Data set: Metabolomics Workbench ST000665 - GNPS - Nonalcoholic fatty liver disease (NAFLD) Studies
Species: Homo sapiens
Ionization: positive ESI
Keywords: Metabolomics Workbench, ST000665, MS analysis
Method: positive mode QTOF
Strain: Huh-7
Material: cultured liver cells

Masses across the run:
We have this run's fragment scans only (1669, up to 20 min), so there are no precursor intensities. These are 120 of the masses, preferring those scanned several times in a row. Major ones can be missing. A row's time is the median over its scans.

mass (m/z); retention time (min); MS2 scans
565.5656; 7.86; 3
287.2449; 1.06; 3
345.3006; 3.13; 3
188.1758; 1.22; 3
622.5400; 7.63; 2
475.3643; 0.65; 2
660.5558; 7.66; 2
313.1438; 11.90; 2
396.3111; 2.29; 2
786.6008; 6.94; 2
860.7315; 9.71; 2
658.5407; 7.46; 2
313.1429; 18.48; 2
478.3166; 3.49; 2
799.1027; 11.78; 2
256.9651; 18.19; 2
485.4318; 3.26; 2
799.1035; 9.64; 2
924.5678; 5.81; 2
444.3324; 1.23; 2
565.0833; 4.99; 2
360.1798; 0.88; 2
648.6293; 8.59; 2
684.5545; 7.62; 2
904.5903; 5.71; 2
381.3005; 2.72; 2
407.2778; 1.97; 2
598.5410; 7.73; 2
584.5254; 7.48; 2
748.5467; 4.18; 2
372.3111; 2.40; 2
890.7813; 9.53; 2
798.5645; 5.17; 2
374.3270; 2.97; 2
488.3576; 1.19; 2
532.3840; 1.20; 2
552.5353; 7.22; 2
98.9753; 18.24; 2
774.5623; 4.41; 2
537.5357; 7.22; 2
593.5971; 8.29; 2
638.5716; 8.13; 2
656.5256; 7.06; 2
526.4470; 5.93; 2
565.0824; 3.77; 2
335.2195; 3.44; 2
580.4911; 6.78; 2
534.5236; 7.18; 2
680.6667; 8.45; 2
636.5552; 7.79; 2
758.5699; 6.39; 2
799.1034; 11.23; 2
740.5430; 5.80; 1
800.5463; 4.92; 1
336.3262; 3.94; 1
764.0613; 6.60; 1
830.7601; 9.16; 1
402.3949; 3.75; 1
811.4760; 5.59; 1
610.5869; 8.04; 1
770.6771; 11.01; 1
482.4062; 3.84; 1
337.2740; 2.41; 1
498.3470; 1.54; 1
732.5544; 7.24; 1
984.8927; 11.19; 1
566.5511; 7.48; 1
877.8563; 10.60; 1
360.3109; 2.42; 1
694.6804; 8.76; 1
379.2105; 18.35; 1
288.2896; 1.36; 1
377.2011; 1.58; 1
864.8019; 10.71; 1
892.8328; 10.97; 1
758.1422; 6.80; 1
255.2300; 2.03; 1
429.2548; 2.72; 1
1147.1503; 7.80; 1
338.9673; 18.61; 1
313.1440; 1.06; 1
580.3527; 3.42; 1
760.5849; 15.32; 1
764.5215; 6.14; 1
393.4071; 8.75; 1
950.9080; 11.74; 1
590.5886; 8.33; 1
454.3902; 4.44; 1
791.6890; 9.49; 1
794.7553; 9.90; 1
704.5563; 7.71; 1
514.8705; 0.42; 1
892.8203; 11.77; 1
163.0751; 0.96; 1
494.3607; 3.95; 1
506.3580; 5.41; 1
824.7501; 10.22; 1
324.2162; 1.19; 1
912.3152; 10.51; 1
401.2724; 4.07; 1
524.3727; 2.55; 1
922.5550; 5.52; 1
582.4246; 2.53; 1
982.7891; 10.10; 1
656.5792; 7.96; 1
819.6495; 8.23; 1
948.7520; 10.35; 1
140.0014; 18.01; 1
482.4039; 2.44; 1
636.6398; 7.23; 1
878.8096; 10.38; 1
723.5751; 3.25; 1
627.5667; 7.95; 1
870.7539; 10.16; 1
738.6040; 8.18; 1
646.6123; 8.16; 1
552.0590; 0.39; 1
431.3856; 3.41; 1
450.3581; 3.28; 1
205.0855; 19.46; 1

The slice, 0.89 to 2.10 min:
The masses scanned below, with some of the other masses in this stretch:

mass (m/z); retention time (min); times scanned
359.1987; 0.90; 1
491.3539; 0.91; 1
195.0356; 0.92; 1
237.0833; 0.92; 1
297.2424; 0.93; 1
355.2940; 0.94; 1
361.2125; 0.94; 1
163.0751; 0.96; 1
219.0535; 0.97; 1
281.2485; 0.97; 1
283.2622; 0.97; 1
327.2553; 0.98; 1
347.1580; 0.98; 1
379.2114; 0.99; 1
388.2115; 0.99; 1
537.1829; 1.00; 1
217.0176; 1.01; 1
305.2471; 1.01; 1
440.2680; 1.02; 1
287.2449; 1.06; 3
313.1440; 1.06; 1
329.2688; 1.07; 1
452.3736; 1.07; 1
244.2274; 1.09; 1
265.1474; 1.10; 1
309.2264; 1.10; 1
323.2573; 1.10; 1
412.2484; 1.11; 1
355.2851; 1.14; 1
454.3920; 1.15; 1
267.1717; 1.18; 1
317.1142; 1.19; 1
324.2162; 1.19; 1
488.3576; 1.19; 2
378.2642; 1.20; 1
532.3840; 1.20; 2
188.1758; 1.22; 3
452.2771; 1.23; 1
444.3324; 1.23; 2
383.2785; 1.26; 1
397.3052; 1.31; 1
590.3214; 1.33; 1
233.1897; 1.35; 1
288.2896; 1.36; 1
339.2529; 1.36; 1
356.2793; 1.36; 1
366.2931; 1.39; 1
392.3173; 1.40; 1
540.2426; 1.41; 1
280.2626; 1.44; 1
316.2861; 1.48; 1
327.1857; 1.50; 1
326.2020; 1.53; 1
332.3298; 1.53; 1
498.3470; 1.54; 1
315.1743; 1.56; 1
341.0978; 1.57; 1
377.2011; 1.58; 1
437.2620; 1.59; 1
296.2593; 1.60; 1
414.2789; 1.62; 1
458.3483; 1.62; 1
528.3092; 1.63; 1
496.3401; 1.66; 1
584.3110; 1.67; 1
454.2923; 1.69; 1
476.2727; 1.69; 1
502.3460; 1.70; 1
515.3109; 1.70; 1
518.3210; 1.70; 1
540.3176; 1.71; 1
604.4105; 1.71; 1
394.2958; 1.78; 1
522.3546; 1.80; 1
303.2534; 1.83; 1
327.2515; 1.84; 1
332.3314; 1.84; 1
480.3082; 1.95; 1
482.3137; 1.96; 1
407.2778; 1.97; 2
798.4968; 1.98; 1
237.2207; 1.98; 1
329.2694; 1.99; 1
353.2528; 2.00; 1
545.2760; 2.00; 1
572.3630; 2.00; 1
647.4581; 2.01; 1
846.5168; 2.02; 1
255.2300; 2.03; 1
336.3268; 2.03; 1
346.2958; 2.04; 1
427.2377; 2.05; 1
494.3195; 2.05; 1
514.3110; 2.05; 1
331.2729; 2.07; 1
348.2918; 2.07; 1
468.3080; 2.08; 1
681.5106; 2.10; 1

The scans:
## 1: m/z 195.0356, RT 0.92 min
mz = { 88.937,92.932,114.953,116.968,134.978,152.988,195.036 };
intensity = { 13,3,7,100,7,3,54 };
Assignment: Likely inorganic or metal-containing ion. (p = 0.80)

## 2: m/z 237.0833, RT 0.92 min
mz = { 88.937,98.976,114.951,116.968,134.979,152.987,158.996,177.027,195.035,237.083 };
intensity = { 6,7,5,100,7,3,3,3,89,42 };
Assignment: Likely inorganic or metal-containing ion. (p = 0.93)

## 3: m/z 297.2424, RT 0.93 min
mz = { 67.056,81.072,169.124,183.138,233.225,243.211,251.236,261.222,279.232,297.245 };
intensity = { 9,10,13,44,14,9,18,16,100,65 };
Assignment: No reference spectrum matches. Tentative formulas, best first: C18H33O3+ 0.91. If right, neutral C18H32O3, [M+H]+. If C18H33O3+: fragment formulas: 279.232 C18H31O2+, 261.222 C18H29O+, 243.211 C18H27+, 183.138 C11H19O2+. Neutral losses: H2O to 279.232, 2 H2O to 261.222.

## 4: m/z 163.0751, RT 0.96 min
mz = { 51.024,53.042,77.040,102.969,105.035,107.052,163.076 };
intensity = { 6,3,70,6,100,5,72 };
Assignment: Tentative composition C10H11O2+. Possibly formed in the source.

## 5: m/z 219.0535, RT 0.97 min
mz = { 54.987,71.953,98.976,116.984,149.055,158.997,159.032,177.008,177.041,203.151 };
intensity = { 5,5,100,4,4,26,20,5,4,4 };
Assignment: Likely metal adduct ion. (p = 0.60)

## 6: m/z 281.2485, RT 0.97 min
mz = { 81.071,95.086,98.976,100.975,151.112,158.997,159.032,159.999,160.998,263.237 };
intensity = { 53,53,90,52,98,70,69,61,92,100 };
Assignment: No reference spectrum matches. No formula scored well. Low-mass fragments fit 95.086 C7H11+, 81.071 C6H9+.

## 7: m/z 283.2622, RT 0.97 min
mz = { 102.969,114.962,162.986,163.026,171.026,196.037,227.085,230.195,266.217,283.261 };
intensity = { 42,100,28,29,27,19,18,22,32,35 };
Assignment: Tentative composition C18H35O2+. This scan alone may not settle the call. Much of the strong signal is not assigned to this ion.

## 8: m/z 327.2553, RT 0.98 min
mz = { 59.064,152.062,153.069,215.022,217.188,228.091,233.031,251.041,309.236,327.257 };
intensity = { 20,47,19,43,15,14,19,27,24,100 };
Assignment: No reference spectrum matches. No formula scored well.

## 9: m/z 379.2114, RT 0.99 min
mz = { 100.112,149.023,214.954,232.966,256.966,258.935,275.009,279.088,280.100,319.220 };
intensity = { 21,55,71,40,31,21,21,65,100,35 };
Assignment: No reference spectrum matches. No formula scored well. Low-mass fragments fit 100.112 C6H14N+.

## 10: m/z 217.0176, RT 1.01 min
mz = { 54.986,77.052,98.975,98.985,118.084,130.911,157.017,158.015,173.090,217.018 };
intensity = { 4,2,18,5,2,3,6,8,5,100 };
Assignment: Reads as iron adduct ion (FeC10H11NO+). (p = 0.55)

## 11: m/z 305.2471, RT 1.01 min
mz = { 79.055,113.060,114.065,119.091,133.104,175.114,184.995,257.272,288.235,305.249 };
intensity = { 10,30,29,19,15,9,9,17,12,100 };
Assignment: Ion formula C20H33O2+; adduct and structure open.

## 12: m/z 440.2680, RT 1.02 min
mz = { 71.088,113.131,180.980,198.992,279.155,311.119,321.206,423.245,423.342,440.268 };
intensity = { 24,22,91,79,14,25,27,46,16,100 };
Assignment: C20H42NO7S+; most likely C20H38O7S as [M+NH4]+. No structure assigned. (p = 0.82). Class: Fatty Acyls. This scan alone may not settle the call.
Fragment ions:
180.980: C4H5O6S+
198.992: C4H7O7S+
321.206: C19H29O4+
440.268: C20H42NO7S+ (precursor)

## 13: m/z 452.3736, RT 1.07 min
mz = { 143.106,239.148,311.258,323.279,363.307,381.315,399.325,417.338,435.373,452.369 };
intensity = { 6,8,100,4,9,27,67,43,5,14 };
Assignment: Tentative composition C27H50NO4+. The call may need more than this one scan. (p = 0.67).
Fragment ions:
143.106: C8H15O2+
311.258: C19H35O3+ loss of C8H15NO
363.307: C27H39+
381.315: C27H41O+
399.325: C27H43O2+ loss of 2 H2O + NH3
417.338: C27H45O3+ loss of H2O + NH3
452.369: C27H50NO4+ (precursor)

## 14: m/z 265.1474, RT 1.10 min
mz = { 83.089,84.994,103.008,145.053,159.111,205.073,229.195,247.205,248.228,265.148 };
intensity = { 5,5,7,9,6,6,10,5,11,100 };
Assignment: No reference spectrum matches. No formula scored well.

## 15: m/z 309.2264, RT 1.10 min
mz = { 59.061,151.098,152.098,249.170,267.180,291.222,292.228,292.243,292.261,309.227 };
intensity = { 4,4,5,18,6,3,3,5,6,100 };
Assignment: [M+Na]+ of C14H30N4O2; best candidate, uncertain: N1,N12-Diacetylspermine, CC(=O)NCCCNCCCCNCCCNC(C)=O. Another ion of the same compound would help confirm this. (p = 0.68).
Fragment ions:
59.061: C2H7N2+
151.098: C7H11N4+
267.180: C11H24N4NaO2+ loss of C3H6
309.227: C14H30N4NaO2+ (precursor)

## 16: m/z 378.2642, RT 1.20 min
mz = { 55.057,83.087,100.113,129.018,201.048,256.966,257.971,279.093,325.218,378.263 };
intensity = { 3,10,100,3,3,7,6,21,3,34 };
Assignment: C22H36NO4+; most likely C22H35NO4 as [M+H]+. No structure assigned. (p = 0.94). Class: Benzene and substituted derivatives.
Fragment ions:
100.113: C6H14N+
378.263: C22H36NO4+ (precursor)

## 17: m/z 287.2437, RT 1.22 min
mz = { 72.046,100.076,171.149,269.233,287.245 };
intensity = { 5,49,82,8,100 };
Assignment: Appears at about the same time as scan 15, and together they fit one molecule, C14H30N4O2, as [M+Na]+ there and [M+H]+ here. Likely N1,N12-Diacetylspermine, CC(=O)NCCCNCCCCNCCCNC(C)=O (C14H30N4O2, [M+H]+). (p = 0.73).
Ranked candidates for C14H30N4O2 [M+H]+:
N1,N12-Diacetylspermine, CC(=O)NCCCNCCCCNCCCNC(C)=O: 73%
something else: 27%
Fragment ions:
100.076: C5H10NO+ from *CCCNC(C)=O
171.149: C9H19N2O+ from *CCCCNCCCNC(C)=O
269.233: C14H29N4O+ loss of H2O
287.245: C14H31N4O2+ (precursor)

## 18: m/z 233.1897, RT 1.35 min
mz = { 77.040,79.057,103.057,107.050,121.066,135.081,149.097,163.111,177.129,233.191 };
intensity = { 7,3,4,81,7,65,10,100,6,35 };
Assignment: Ion formula C16H25O+; adduct and structure open. (p = 1.00).
Fragment ions:
77.040: C6H5+ loss of C10H20O
107.050: C7H7O+ loss of C9H18
135.081: C9H11O+ loss of C7H14
149.097: C10H13O+ loss of C6H12
163.111: C11H15O+ loss of C5H10
177.129: C12H17O+ loss of C4H8
233.191: C16H25O+ (precursor)

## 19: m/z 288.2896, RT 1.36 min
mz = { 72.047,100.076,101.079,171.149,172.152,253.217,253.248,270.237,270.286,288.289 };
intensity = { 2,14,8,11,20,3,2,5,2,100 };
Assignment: Tentative composition C17H38NO2+.

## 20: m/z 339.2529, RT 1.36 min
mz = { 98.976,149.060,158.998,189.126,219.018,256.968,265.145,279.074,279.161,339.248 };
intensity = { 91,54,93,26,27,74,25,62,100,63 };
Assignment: Ion formula C20H35O4+; adduct and structure open. Another ion of the same compound would help confirm this. Much of the strong signal is not assigned to this ion.

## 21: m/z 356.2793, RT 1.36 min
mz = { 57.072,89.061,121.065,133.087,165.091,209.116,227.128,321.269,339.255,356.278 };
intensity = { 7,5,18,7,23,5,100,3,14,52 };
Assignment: [M+NH4]+ of C20H34O4; best candidate, uncertain: CC(C)(C)CC(C)(C)c1ccc(OCCOCCOCCO)cc1. (p = 0.63).
Ranked candidates for C20H34O4 [M+NH4]+:
CC(C)(C)CC(C)(C)c1ccc(OCCOCCOCCO)cc1: 63%
CCCCCC(C)(C)c1ccc(OCCOCCOCCO)cc1: 6%
something else: 31%
Fragment ions:
121.065: C8H9O+
165.091: C10H13O2+
227.128: C12H19O4+ loss of C8H19N
339.255: C20H35O4+ loss of NH3
356.278: C20H38NO4+ (precursor)

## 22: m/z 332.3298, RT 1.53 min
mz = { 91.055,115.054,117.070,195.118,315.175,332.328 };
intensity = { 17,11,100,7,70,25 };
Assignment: Benzyl-dimethyl-tetradecylammonium, CCCCCCCCCCCCCC[N+](C)(C)Cc1ccccc1 or a close isomer (C23H42N, [M]+). (p = 0.90). Class: Benzene and substituted derivatives.
Fragment ions:
91.055: C7H7+
117.070: C9H9+
332.328: C23H42N+ (precursor)

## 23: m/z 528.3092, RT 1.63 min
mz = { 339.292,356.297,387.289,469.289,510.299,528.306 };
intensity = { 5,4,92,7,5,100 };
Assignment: [M+H]+ of LPE 22:5, C27H46NO7P (rule-based lipid annotation).
Fragment ions:
387.289: C25H39O3+ loss of C2H8NO4P
510.299: C27H45NO6P+ loss of H2O
528.306: C27H47NO7P+ (precursor)

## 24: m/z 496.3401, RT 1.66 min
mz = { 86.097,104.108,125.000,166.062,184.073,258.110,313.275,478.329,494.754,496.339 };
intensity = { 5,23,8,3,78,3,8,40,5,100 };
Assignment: LPC 16:0, C24H50NO7P, [M+H]+; lysophosphatidylcholine by its class-specific fragments. Branching and the place of the chain on the backbone are not determined.
Fragment ions:
86.097: C5H12N+
104.108: C5H14NO+
125.000: C2H6O4P+
184.073: C5H15NO4P+
258.110: C8H21NO6P+
313.275: C19H37O3+ loss of C5H14NO4P
478.329: C24H49NO6P+ loss of H2O
496.339: C24H51NO7P+ (precursor)

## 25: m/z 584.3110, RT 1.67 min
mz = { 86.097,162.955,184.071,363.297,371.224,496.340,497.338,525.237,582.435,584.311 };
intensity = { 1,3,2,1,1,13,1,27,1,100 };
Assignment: Tentatively the lipid LPC 20:3 (C28H52NO7P, [M+K]+). Another ion of the same compound would help confirm this. (p = 0.59).
Fragment ions:
525.237: C25H43KO7P+ loss of C3H9N
584.311: C28H52KNO7P+ (precursor)

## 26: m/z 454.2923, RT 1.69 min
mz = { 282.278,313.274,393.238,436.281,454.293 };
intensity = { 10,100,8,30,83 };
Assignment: Level 3: LPE 16:0 | C21H44NO7P | [M+H]+.
Fragment ions:
313.274: C19H37O3+ loss of C2H8NO4P
436.281: C21H43NO6P+ loss of H2O
454.293: C21H45NO7P+ (precursor)

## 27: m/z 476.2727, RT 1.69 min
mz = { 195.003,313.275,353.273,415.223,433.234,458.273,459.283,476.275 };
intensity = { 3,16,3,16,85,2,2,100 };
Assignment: Comes out with scan 26, and the two masses fit one molecule, C21H44NO7P, as [M+H]+ there and [M+Na]+ here. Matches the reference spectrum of LPE 16:0: C21H44NO7P, ion [M+Na]+.
Fragment ions:
195.003: C3H9NaO6P+
313.275: C19H37O3+ loss of C2H7NNaO4P
415.223: C19H37NaO6P+ loss of C2H7NO
433.234: C19H39NaO7P+ loss of C2H5N
476.275: C21H44NNaO7P+ (precursor)

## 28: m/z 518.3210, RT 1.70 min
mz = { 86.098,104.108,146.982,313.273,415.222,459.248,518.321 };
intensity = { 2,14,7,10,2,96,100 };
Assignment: Comes out with scan 24, and together they fit one molecule, C24H50NO7P, as [M+H]+ there and [M+Na]+ here. [M+Na]+ of LPC 16:0, C24H50NO7P; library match, given at the level the spectrum supports. Branching and the place of the chain on the backbone are not determined.
Fragment ions:
146.982: C2H5NaO4P+
313.273: C19H37O3+
459.248: C21H41NaO7P+ loss of C3H9N
518.321: C24H50NNaO7P+ (precursor)

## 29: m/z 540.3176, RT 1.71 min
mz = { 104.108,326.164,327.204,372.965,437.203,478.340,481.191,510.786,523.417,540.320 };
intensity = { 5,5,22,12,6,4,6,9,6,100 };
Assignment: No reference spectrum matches. No formula scored well. Low-mass fragments fit 104.108 C5H14NO+. Possible markers: 104.108 (choline).

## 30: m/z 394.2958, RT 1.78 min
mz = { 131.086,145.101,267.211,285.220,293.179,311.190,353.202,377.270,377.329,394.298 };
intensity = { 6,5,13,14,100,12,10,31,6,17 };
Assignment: Tentative composition C23H40NO4+. Much of the strong signal is not assigned to this ion.

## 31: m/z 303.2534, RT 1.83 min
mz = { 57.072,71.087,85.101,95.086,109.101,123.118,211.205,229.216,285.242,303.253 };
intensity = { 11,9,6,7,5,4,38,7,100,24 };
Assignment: [M+H]+ of MG 14:0, C17H34O4; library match, given at the level the spectrum supports.
Fragment ions:
85.101: C6H13+
95.086: C7H11+
109.101: C8H13+
211.205: C14H27O+ loss of C3H8O3
229.216: C14H29O2+ loss of C3H6O2
285.242: C17H33O3+ loss of H2O
303.253: C17H35O4+ (precursor)

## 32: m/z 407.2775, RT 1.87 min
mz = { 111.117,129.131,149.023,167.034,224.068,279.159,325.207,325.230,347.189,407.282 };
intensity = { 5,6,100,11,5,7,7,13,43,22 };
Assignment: C24H39O5+; most likely C24H38O5 as [M+H]+. No structure assigned. (p = 0.74).
Fragment ions:
111.117: C8H15+
149.023: C8H5O3+
167.034: C8H7O4+
279.159: C16H23O4+ loss of C8H16O
407.282: C24H39O5+ (precursor)

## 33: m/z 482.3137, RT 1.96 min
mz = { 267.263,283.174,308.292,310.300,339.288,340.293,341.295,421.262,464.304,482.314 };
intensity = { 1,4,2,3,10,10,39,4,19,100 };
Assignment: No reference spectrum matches. No formula scored well. Neutral losses: H2O to 464.304, C2H8NO4P to 341.295.

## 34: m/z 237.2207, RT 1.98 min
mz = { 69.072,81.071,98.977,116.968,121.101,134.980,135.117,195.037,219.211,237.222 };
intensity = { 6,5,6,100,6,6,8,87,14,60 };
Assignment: Tentative composition C16H29O+. Another ion of the same compound would help confirm this. Much of the strong signal is not assigned to this ion.

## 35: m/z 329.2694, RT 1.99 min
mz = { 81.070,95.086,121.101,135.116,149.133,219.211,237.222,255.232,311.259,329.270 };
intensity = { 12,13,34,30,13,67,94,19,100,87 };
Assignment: Ion formula C19H37O4+; adduct and structure open. (p = 1.00). Class: Glycerolipids.
Fragment ions:
81.070: C6H9+
95.086: C7H11+
121.101: C9H13+
135.116: C10H15+
149.133: C11H17+
219.211: C16H27+
237.222: C16H29O+ loss of C3H8O3
255.232: C16H31O2+ loss of C3H6O2
311.259: C19H35O3+ loss of H2O
329.270: C19H37O4+ (precursor)

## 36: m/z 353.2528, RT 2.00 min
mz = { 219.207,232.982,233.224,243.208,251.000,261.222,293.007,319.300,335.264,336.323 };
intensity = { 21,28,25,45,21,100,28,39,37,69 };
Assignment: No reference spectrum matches. No formula scored well.

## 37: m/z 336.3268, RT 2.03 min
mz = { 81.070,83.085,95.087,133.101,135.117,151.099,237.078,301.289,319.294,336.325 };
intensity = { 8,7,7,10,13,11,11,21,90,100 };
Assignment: Ion formula C22H42NO+; adduct and structure open.

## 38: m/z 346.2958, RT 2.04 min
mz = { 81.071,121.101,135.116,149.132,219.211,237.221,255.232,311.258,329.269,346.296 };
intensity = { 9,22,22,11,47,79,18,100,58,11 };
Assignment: C19H40NO4+; most likely C19H36O4 as [M+NH4]+. No structure assigned. (p = 0.98).
Fragment ions:
81.071: C6H9+
121.101: C9H13+
135.116: C10H15+
149.132: C11H17+
219.211: C16H27+
237.221: C16H29O+
255.232: C16H31O2+ loss of C3H9NO2
311.258: C19H35O3+ loss of H2O + NH3
329.269: C19H37O4+ loss of NH3
346.296: C19H40NO4+ (precursor)

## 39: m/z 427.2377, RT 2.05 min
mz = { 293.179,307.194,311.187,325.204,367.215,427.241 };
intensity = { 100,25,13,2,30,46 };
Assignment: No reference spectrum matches. Tentative formulas, best first: C20H35N4O4S+ 0.15.

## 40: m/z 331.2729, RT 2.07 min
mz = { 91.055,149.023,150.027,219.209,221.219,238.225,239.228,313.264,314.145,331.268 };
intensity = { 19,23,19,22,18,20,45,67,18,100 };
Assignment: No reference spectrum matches. No formula scored well. Low-mass fragments fit 91.055 C7H7+. Possible markers: 91.055 (benzyl or tropylium).

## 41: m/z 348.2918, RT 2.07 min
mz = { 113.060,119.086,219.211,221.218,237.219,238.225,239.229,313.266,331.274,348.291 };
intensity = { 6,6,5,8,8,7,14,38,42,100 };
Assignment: Ion formula C22H38NO2+; adduct and structure open. This scan alone may not settle the call.

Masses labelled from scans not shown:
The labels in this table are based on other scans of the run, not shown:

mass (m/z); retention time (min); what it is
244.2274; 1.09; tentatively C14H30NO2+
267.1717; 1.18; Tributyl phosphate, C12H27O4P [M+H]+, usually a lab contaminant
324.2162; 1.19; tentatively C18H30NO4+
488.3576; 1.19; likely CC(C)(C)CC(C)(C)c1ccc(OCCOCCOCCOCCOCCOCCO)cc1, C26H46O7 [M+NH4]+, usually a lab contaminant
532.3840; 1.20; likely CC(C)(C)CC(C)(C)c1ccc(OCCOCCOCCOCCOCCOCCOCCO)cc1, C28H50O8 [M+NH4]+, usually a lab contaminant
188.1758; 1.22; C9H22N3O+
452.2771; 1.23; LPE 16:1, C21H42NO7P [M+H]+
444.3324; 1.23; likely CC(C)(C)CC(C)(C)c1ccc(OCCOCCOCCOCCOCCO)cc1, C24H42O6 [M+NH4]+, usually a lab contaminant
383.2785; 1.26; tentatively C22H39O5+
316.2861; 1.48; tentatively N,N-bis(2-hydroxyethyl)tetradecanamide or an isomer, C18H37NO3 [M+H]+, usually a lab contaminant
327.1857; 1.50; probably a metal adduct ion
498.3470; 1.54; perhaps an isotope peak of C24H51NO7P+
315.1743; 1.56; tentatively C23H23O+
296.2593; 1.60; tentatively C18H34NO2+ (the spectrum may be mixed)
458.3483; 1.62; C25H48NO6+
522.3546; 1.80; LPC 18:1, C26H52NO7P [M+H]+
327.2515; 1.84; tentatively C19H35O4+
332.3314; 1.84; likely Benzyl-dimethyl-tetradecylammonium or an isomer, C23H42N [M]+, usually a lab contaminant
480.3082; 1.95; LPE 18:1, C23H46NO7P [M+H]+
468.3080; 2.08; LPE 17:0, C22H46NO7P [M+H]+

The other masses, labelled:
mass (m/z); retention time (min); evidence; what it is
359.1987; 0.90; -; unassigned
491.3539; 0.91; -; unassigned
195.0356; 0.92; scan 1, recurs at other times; probably an inorganic or metal-containing ion (perhaps background, or a peak's tail)
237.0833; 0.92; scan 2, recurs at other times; probably an inorganic or metal-containing ion (perhaps background, or a peak's tail)
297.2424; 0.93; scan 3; unassigned
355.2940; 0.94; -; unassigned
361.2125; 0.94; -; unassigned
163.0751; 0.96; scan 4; tentatively C10H11O2+
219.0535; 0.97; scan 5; probably a metal adduct ion
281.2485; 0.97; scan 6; unassigned
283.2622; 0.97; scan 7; tentatively C18H35O2+ (the spectrum may be mixed)
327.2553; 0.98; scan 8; unassigned
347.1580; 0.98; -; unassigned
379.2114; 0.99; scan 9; unassigned
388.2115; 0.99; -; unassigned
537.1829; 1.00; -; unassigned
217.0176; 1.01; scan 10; probably an iron adduct ion
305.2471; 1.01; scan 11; probably C20H33O2+
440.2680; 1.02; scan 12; probably C20H38O7S [M+NH4]+
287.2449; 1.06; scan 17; likely N1,N12-Diacetylspermine, C14H30N4O2 [M+H]+
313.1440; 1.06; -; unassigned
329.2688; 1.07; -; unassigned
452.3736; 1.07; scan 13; tentatively C27H50NO4+
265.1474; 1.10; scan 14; unassigned
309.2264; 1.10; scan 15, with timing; probably [M+Na]+ of the molecule that gives 287.2449 (likely N1,N12-Diacetylspermine)
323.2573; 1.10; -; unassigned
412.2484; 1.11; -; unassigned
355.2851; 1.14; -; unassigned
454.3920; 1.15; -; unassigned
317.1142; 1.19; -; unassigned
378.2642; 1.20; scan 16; probably C22H35NO4 [M+H]+
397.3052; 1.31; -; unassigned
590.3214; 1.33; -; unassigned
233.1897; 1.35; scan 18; C16H25O+
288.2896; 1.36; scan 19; tentatively C17H38NO2+
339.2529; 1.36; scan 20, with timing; probably [M+H]+ of the molecule that gives 356.2793 (tentatively CC(C)(C)CC(C)(C)c1ccc(OCCOCCOCCO)cc1), usually a lab contaminant
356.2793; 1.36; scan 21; tentatively CC(C)(C)CC(C)(C)c1ccc(OCCOCCOCCO)cc1, C20H34O4 [M+NH4]+, usually a lab contaminant
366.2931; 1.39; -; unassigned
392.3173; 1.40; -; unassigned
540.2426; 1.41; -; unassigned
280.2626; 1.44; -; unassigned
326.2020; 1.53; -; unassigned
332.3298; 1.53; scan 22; Benzyl-dimethyl-tetradecylammonium or an isomer, C23H42N [M]+, usually a lab contaminant
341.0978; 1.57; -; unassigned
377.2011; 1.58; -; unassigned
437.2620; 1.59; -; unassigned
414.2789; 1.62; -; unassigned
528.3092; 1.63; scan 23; LPE 22:5, C27H46NO7P [M+H]+
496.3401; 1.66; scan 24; LPC 16:0, C24H50NO7P [M+H]+
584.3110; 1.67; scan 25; tentatively LPC 20:3, C28H52NO7P [M+K]+
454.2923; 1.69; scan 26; LPE 16:0, C21H44NO7P [M+H]+
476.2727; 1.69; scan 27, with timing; probably [M+Na]+ of the molecule that gives 454.2923 (LPE 16:0)
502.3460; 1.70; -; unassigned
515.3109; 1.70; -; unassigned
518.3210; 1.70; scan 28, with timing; probably [M+Na]+ of the molecule that gives 496.3401 (LPC 16:0)
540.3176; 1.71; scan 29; unassigned
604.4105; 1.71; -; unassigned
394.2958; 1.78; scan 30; tentatively C23H40NO4+ (the spectrum may be mixed)
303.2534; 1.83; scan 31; putatively MG 14:0, C17H34O4 [M+H]+
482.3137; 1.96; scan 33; unassigned
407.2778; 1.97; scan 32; probably C24H38O5 [M+H]+
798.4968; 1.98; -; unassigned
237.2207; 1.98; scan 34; tentatively C16H29O+ (the spectrum may be mixed)
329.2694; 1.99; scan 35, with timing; probably [M+H]+ of the molecule that gives 346.2958 (C19H36O4)
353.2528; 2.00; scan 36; unassigned
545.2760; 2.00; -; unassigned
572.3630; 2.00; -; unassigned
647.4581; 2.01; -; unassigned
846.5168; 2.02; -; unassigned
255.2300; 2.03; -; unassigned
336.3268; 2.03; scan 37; probably C22H42NO+
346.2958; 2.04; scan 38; probably C19H36O4 [M+NH4]+
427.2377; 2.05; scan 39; unassigned
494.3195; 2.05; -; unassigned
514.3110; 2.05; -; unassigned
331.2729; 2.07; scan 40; unassigned
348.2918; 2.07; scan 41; probably C22H38NO2+
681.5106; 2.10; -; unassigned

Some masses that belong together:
- At 1.06 min, 2 masses probably come from one molecule, likely N1,N12-Diacetylspermine (C14H30N4O2): 287.2449 [M+H]+ and 309.2264 [M+Na]+.
- At 1.36 min, 2 masses probably come from one molecule, tentatively CC(C)(C)CC(C)(C)c1ccc(OCCOCCOCCO)cc1 (C20H34O4), usually a lab contaminant: 356.2793 [M+NH4]+ and 339.2529 [M+H]+.
- At 1.66 min, 2 masses probably come from one molecule, LPC 16:0 (C24H50NO7P): 496.3401 [M+H]+ and 518.3210 [M+Na]+.
- At 1.69 min, 2 masses probably come from one molecule, LPE 16:0 (C21H44NO7P): 454.2923 [M+H]+ and 476.2727 [M+Na]+.
- At 2.04 min, 2 masses probably come from one molecule, C19H36O4: 346.2958 [M+NH4]+ and 329.2694 [M+H]+.